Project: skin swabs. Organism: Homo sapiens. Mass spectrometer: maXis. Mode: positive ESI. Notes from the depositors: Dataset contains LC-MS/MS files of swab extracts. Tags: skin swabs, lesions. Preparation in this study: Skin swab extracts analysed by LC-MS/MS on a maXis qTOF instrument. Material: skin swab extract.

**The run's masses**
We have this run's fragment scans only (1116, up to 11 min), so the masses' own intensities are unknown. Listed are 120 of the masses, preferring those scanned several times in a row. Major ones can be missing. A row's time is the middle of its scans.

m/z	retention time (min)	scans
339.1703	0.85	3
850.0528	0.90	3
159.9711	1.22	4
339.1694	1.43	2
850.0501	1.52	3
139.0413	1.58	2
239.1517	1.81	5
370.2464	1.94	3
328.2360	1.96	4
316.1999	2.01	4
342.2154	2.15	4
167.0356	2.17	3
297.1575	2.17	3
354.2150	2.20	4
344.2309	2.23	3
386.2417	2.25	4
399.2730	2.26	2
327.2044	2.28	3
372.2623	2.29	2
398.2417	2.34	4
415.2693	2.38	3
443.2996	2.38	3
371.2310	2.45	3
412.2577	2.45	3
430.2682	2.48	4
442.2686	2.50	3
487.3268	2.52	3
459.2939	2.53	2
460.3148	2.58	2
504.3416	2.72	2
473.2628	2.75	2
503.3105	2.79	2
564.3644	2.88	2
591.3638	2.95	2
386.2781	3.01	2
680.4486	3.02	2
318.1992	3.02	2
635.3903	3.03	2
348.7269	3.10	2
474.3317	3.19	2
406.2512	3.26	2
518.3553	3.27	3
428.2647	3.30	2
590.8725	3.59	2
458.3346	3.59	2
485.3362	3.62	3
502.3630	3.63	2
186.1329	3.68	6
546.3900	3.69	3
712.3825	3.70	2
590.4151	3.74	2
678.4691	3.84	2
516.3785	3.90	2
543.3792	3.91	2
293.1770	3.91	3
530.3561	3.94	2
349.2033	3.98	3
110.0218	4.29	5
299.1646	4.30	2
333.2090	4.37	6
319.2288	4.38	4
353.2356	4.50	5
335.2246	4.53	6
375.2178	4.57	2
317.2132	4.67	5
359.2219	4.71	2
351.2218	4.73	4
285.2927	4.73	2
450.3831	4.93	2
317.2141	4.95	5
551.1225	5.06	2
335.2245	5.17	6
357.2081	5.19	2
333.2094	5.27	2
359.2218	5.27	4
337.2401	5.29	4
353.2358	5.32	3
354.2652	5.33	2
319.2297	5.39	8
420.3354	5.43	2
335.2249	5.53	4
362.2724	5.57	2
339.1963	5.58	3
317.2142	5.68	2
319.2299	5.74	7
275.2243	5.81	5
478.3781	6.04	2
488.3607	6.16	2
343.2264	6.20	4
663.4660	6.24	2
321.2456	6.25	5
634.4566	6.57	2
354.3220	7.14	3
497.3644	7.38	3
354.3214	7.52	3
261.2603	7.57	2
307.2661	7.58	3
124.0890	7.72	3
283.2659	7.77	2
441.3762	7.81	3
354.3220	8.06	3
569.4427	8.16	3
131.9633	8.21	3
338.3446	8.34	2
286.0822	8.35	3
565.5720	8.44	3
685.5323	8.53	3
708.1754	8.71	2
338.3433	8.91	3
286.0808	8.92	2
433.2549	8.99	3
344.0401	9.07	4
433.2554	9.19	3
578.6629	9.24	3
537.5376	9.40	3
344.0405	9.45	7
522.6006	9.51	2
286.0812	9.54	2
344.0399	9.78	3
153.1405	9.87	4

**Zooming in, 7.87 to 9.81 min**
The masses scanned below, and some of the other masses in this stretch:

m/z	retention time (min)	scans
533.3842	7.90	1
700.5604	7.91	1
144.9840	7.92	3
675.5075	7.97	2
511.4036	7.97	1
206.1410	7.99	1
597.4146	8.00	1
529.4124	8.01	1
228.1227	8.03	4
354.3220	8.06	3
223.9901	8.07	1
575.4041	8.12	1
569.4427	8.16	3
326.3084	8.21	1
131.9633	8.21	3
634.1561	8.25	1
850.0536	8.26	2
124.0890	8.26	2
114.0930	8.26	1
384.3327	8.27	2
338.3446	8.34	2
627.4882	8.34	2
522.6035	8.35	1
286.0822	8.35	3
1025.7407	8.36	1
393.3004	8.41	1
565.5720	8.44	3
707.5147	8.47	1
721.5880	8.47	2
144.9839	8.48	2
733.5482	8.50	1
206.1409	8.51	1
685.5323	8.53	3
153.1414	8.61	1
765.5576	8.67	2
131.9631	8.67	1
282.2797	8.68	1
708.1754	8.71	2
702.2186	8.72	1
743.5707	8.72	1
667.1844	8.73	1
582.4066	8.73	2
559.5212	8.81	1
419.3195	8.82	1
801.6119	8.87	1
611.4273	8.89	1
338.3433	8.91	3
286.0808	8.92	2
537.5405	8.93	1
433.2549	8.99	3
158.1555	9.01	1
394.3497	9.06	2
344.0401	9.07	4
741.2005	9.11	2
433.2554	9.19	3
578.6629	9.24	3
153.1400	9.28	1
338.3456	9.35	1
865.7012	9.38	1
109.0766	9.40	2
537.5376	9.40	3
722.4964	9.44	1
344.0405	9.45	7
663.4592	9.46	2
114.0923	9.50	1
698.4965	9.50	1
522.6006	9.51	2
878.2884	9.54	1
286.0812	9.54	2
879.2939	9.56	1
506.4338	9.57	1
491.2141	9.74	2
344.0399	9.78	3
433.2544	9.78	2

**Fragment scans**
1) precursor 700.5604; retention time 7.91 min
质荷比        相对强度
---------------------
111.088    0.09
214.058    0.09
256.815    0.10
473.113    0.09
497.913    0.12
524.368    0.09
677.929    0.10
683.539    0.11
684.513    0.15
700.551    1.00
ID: Tentative composition C36H78NO11+. A better scan would help confirm this.

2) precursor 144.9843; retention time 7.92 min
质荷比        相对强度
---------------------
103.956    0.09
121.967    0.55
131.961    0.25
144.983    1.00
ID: Reads as chromium adduct ion (CrC2H7NO3+).

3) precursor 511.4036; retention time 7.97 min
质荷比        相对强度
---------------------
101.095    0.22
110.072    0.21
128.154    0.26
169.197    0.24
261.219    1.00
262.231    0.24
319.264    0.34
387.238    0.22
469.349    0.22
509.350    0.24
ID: Small ions: 169.197 C12H25+.

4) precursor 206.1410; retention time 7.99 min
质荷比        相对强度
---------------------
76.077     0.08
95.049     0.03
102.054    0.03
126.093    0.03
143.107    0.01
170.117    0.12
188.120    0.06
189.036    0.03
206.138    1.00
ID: C9H20NO4+; most likely C9H19NO4 as [M+H]+. No structure assigned.
Annotated peaks: 76.077 = C3H10NO+; 95.049 = C6H7O+; 102.054 = C4H8NO2+; 126.093 = C7H12NO+; 143.107 = C8H15O2+ loss of CH5NO2; 170.117 = C9H16NO2+ loss of 2 H2O; 206.138 = C9H20NO4+ (precursor)
Possible structures for C9H19NO4 [M+H]+ (probability): Dexpanthenol, CC(C)(CO)C(O)C(=O)NCCCO (0.12); something else (0.88)

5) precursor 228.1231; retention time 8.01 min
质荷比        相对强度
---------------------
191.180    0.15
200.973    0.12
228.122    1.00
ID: Tentative composition C9H19NNaO4+. Another ion of the same compound would help confirm this.

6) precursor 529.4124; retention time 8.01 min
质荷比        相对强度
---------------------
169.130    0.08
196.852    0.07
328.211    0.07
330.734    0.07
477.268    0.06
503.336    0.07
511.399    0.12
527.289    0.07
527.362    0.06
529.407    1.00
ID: The ion is C28H58NaO7+. Another ion of the same compound would help confirm this.

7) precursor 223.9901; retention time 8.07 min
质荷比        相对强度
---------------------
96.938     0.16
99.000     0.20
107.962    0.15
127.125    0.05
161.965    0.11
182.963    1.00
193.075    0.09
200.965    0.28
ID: Likely inorganic or metal-containing ion. A better scan would help confirm this.

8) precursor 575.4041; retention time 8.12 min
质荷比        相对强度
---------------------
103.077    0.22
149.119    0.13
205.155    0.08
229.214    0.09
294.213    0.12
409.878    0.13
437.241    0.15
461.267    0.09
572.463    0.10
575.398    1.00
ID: Small ions: 103.077 C5H11O2+.

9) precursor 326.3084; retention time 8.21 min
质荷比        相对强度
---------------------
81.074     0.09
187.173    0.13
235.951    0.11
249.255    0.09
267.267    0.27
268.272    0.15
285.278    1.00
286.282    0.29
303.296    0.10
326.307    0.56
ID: The ion is C20H40NO2+. A better scan would help confirm this.
Annotated peaks: 249.255 = C18H33+ loss of C2H7NO2; 267.267 = C18H35O+ loss of C2H5NO; 285.278 = C18H37O2+ loss of C2H3N; 326.307 = C20H40NO2+ (precursor)

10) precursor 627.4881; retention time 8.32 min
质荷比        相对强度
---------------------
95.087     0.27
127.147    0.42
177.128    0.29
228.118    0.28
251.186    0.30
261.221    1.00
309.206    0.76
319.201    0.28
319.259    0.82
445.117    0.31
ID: Small ions: 127.147 C9H19+, 95.087 C7H11+.

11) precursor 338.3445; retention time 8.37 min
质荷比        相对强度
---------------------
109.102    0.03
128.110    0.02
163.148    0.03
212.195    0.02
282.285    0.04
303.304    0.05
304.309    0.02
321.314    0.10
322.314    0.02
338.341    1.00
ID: Tentative composition C22H44NO+.
Annotated peaks: 109.102 = C8H13+; 163.148 = C12H19+; 303.304 = C22H39+ loss of H2O + NH3; 321.314 = C22H41O+ loss of NH3; 322.314 = C21H40NO+ loss of CH4; 338.341 = C22H44NO+ (precursor)

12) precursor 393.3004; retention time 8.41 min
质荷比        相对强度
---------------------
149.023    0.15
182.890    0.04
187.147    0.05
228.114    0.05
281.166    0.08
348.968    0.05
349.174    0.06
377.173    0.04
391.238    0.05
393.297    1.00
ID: Tentative composition C24H41O4+. A better scan would help confirm this.

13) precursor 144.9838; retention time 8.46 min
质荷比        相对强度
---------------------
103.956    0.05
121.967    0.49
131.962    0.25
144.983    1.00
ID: Reads as chromium adduct ion (CrC2H7NO3+).

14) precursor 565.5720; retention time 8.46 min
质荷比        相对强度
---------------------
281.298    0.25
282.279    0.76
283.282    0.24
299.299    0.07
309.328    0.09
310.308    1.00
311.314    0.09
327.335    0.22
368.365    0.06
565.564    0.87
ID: Tentatively N-[2-(hexadecanoylamino)ethyl]octadecanamide, CCCCCCCCCCCCCCCCCC(=O)NCCNC(=O)CCCCCCCCCCCCCCC or a related isomer (C36H72N2O2, [M+H]+). A better scan would help confirm this.
Annotated peaks: 282.279 = C18H36NO+; 309.328 = C20H41N2+; 310.308 = C20H40NO+; 327.335 = C20H43N2O+; 565.564 = C36H73N2O2+ (precursor)

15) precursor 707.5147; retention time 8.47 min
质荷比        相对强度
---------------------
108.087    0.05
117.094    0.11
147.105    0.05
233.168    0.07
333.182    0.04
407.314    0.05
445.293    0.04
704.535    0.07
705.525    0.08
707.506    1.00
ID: No confident match or formula.

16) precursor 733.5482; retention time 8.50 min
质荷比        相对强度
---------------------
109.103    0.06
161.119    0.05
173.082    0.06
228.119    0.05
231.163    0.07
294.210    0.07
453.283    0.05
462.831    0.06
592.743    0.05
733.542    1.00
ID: Tentative composition C38H78NaO11+. Another ion of the same compound would help confirm this.

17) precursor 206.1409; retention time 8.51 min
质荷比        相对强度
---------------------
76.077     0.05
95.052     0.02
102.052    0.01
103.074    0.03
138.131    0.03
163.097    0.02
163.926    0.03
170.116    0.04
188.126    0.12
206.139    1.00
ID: Tentative composition C9H20NO4+. A better scan would help confirm this.

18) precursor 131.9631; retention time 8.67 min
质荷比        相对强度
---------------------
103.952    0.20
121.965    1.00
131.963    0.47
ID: Likely inorganic or metal-containing ion. A better scan would help confirm this.

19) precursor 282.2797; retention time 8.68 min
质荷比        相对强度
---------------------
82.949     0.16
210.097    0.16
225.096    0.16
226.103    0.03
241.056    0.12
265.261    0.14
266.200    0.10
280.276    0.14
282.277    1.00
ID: Tentative composition C18H36NO+.

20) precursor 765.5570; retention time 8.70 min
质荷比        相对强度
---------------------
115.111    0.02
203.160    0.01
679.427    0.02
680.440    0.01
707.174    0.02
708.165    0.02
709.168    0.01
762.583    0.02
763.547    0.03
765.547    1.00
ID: Unknown.

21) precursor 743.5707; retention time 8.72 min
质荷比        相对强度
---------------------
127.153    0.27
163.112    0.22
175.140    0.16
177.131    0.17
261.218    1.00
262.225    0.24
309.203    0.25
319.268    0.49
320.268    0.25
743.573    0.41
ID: Tentatively the lipid PE O-36:4 (C41H76NO7P, [M+NH4]+).
Annotated peaks: 163.112 = C11H15O+; 261.218 = C13H29N2O3+; 743.573 = C41H80N2O7P+ (precursor)

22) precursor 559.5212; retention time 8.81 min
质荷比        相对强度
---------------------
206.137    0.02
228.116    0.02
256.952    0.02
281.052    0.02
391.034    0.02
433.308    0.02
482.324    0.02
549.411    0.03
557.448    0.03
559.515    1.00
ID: Tentative composition C34H68N2NaO2+. Another ion of the same compound would help confirm this.

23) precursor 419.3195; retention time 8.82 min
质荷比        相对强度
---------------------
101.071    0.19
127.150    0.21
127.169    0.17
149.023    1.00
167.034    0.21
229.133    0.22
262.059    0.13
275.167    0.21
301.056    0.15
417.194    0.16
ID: C26H43O4+; most likely C26H42O4 as [M+H]+. No structure assigned. Class: Benzene and substituted derivatives. A better scan would help confirm this.
Annotated peaks: 127.150 = C9H19+; 149.023 = C8H5O3+; 167.034 = C8H7O4+
Possible structures for C26H42O4 [M+H]+ (probability): Diisononyl phthalate, CC(C)CCCCCCOC(=O)c1ccccc1C(=O)OCCCCCCC(C)C (0.17); Octyl decyl phthalate, CCCCCCCCCCOC(=O)c1ccccc1C(=O)OCCCCCCCC (0.04); bis(4,5-dimethylheptyl) benzene-1,2-dicarboxylate, CCC(C)C(C)CCCOC(=O)c1ccccc1C(=O)OCCCC(C)C(C)CC (0.03); bis(2-ethylheptyl) benzene-1,2-dicarboxylate, CCCCCC(CC)COC(=O)c1ccccc1C(=O)OCC(CC)CCCCC (0.03); something else (0.73)

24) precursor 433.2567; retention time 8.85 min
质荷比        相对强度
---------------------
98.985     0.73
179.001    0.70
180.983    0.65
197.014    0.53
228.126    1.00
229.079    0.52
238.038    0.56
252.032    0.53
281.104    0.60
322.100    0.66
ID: Tentative composition C18H38N2NaO8+. Another ion of the same compound would help confirm this.

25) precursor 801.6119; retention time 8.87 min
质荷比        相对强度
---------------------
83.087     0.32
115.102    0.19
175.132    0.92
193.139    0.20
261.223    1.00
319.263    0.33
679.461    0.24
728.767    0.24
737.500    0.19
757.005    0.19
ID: Small ions: 83.087 C6H11+.

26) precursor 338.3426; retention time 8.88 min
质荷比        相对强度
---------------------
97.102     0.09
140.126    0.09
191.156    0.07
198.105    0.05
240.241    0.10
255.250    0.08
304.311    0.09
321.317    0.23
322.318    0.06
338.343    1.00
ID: Tentative composition C22H44NO+.

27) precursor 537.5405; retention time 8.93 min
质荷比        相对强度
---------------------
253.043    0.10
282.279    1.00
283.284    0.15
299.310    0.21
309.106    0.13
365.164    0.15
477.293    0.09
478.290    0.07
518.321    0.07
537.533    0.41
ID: Tentatively N-[2-(hexadecanoylamino)ethyl]hexadecanamide, CCCCCCCCCCCCCCCC(=O)NCCNC(=O)CCCCCCCCCCCCCCC or a related isomer (C34H68N2O2, [M+H]+). Class: Fatty Acyls. A better scan would help confirm this.
Annotated peaks: 282.279 = C18H36NO+; 537.533 = C34H69N2O2+ (precursor)

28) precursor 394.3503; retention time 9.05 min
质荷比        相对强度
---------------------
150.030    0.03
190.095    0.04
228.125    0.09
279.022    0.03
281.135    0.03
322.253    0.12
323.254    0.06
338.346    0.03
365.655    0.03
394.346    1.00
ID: Tentative composition C28H44N+. A better scan would help confirm this.

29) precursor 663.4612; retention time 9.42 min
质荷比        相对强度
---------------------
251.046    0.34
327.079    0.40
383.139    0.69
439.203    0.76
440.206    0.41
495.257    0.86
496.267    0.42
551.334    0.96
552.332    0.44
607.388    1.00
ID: The ion is C42H64O4P+. A better scan would help confirm this.
Annotated peaks: 383.139 = C22H24O4P+; 439.203 = C26H32O4P+; 551.334 = C34H48O4P+; 607.388 = C38H56O4P+ loss of C4H8
Possible structures for C42H63O4P [M+H]+ (probability): Tris(2,4-di-tert-butylphenyl)phosphate, CC(C)(C)c1ccc(OP(=O)(Oc2ccc(C(C)(C)C)cc2C(C)(C)C)Oc2ccc(C(C)(C)C)cc2C(C)(C)C)c(C(C)(C)C)c1 (0.16); tris(2,5-ditert-butylphenyl) phosphate, CC(C)(C)c1ccc(C(C)(C)C)c(OP(=O)(Oc2cc(C(C)(C)C)ccc2C(C)(C)C)Oc2cc(C(C)(C)C)ccc2C(C)(C)C)c1 (0.03); something else (0.81)

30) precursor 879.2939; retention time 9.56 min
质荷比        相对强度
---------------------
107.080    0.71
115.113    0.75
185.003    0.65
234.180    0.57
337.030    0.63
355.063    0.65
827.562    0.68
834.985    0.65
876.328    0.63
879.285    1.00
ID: Small ions: 115.113 C7H15O+, 107.080 C3H11N2O2+.

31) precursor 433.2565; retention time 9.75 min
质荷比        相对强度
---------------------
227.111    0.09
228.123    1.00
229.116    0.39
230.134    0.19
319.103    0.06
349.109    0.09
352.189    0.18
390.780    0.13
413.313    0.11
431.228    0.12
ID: C18H38N2NaO8+; most likely C9H19NO4 as [2M+Na]+. No structure assigned. Another ion of the same compound would help confirm this.
Annotated peaks: 227.111 = C8H19O7+; 230.134 = C9H21NNaO4+

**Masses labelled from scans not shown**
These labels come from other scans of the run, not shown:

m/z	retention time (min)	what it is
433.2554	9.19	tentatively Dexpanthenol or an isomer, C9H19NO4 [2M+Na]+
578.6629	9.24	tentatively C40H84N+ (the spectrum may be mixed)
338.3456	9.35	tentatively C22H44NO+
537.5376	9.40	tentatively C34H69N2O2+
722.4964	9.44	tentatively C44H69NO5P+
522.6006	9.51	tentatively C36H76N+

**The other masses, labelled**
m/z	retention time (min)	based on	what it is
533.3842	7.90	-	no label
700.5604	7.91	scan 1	tentatively C36H78NO11+
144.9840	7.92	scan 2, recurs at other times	probably a chromium adduct ion (perhaps background, or a peak's tail)
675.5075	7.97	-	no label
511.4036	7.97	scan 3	no label
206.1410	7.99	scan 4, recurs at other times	probably C9H19NO4 [M+H]+ (perhaps background, or a peak's tail)
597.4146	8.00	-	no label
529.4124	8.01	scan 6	probably C28H58NaO7+
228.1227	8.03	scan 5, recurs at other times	tentatively C9H19NNaO4+ (perhaps background, or a peak's tail)
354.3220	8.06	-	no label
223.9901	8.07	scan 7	probably an inorganic or metal-containing ion
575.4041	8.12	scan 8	no label
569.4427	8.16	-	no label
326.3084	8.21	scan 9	probably C20H40NO2+
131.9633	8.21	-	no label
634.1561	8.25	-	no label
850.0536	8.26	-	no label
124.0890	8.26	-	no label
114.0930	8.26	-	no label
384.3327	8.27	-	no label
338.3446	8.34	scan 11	tentatively C22H44NO+
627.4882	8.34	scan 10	no label
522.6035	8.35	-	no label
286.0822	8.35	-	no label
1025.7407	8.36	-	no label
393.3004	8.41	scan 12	tentatively C24H41O4+
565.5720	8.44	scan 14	tentatively N-[2-(hexadecanoylamino)ethyl]octadecanamide or an isomer, C36H72N2O2 [M+H]+, usually a lab contaminant
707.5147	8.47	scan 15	no label
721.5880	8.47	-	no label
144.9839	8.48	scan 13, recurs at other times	probably a chromium adduct ion (perhaps background, or a peak's tail)
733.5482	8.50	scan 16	tentatively C38H78NaO11+
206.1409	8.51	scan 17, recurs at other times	tentatively C9H20NO4+ (perhaps background, or a peak's tail)
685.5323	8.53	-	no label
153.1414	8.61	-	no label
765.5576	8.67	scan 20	no label
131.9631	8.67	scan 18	probably an inorganic or metal-containing ion
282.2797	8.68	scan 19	tentatively C18H36NO+
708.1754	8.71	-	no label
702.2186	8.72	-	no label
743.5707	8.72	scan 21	tentatively PE O-36:4, C41H76NO7P [M+NH4]+
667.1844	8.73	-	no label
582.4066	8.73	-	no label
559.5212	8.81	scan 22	tentatively C34H68N2NaO2+
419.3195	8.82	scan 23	probably C26H42O4 [M+H]+
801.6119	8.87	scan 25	no label
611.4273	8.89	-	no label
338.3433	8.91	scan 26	tentatively C22H44NO+
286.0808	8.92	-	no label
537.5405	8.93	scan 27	tentatively N-[2-(hexadecanoylamino)ethyl]hexadecanamide or an isomer, C34H68N2O2 [M+H]+, usually a lab contaminant
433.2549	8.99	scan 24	tentatively C18H38N2NaO8+
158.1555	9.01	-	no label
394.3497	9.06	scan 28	tentatively C28H44N+
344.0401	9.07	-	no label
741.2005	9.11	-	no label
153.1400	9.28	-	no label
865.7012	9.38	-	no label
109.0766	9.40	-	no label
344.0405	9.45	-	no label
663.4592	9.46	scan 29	probably C42H64O4P+
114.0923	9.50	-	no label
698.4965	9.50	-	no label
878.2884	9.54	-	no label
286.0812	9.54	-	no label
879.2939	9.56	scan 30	no label
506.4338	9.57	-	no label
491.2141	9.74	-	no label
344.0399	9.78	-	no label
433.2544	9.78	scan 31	probably C9H19NO4 [2M+Na]+